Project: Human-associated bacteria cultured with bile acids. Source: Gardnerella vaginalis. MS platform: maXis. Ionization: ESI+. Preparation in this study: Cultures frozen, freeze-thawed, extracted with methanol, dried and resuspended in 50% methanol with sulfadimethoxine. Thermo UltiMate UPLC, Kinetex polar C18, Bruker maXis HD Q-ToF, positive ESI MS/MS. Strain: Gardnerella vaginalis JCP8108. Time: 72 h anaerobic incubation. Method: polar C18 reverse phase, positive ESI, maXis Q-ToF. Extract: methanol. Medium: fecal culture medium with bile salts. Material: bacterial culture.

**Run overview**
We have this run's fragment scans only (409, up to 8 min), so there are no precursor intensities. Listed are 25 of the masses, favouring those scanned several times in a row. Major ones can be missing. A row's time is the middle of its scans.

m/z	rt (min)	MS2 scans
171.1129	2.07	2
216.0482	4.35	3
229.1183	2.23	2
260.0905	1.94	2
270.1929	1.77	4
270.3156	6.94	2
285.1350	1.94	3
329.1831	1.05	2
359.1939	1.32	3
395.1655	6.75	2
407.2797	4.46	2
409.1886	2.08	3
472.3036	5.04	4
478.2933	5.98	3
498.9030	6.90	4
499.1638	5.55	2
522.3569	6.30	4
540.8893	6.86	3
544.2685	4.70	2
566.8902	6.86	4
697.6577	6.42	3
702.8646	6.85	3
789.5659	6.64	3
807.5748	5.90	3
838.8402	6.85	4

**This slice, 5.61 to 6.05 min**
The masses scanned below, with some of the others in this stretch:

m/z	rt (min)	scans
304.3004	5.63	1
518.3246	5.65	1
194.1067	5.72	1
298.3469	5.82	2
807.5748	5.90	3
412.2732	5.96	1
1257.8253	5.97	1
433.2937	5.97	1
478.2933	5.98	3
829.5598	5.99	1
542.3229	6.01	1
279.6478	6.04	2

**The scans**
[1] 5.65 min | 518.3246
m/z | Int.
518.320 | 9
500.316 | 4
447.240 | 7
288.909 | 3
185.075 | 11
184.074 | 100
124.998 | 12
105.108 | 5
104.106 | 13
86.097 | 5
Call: Level 3: LPC 18:3 | C26H48NO7P | [M+H]+. Double-bond position and branching are not determined.
Assigned peaks:
  86.097 C5H12N+
  104.106 C5H14NO+
  184.074 C5H15NO4P+
  500.316 C26H47NO6P+ loss of H2O
  518.320 precursor

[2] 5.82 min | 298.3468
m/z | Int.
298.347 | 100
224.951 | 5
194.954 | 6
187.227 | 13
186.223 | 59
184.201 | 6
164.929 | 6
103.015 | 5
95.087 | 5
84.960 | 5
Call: Ion formula C20H44N+; adduct and structure open. Estimated probability 0.96. Likely class: Organonitrogen compounds.
Assigned peaks:
  186.223 C12H28N+
  298.347 precursor

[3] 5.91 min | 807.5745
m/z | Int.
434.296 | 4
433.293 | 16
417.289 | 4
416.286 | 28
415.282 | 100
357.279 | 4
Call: Ion formula C48H80NaO8+; adduct and structure open. Estimated probability 0.97. Likely class: Steroids and steroid derivatives.
Assigned peaks:
  415.282 C24H40NaO4+

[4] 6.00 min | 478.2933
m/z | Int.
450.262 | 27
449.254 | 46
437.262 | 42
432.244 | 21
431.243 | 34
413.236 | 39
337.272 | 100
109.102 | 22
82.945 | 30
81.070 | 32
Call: Lipid: LPE 18:2 (C23H44NO7P, [M+H]+).
Assigned peaks:
  81.070 C6H9+
  109.102 C8H13+
  413.236 C21H36NO5P+•
  431.243 C21H38NO6P+•
  450.262 C21H41NO7P+ loss of C2H4

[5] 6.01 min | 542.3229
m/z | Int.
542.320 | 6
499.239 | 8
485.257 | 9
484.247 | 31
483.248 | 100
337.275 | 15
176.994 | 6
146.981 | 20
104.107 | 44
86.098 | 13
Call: Ion formula C26H50NNaO7P+; adduct and structure open. Estimated probability 0.99. Likely class: Glycerophospholipids.
Assigned peaks:
  104.107 C5H14NO+
  176.994 C3H7NaO5P+
  337.275 C21H37O3+
  483.248 C23H41NaO7P+ loss of C3H9N
  484.247 C22H40NNaO7P+ loss of C4H10
  542.320 precursor

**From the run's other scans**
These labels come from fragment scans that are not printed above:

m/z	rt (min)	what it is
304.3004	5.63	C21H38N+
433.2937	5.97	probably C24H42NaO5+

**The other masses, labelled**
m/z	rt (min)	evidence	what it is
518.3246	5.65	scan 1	LPC 18:3, C26H48NO7P [M+H]+
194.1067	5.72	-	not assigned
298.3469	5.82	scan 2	C20H44N+
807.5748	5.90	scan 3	C48H80NaO8+
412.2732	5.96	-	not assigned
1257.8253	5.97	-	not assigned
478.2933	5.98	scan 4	LPE 18:2, C23H44NO7P [M+H]+
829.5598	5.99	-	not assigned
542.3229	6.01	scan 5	C26H50NNaO7P+
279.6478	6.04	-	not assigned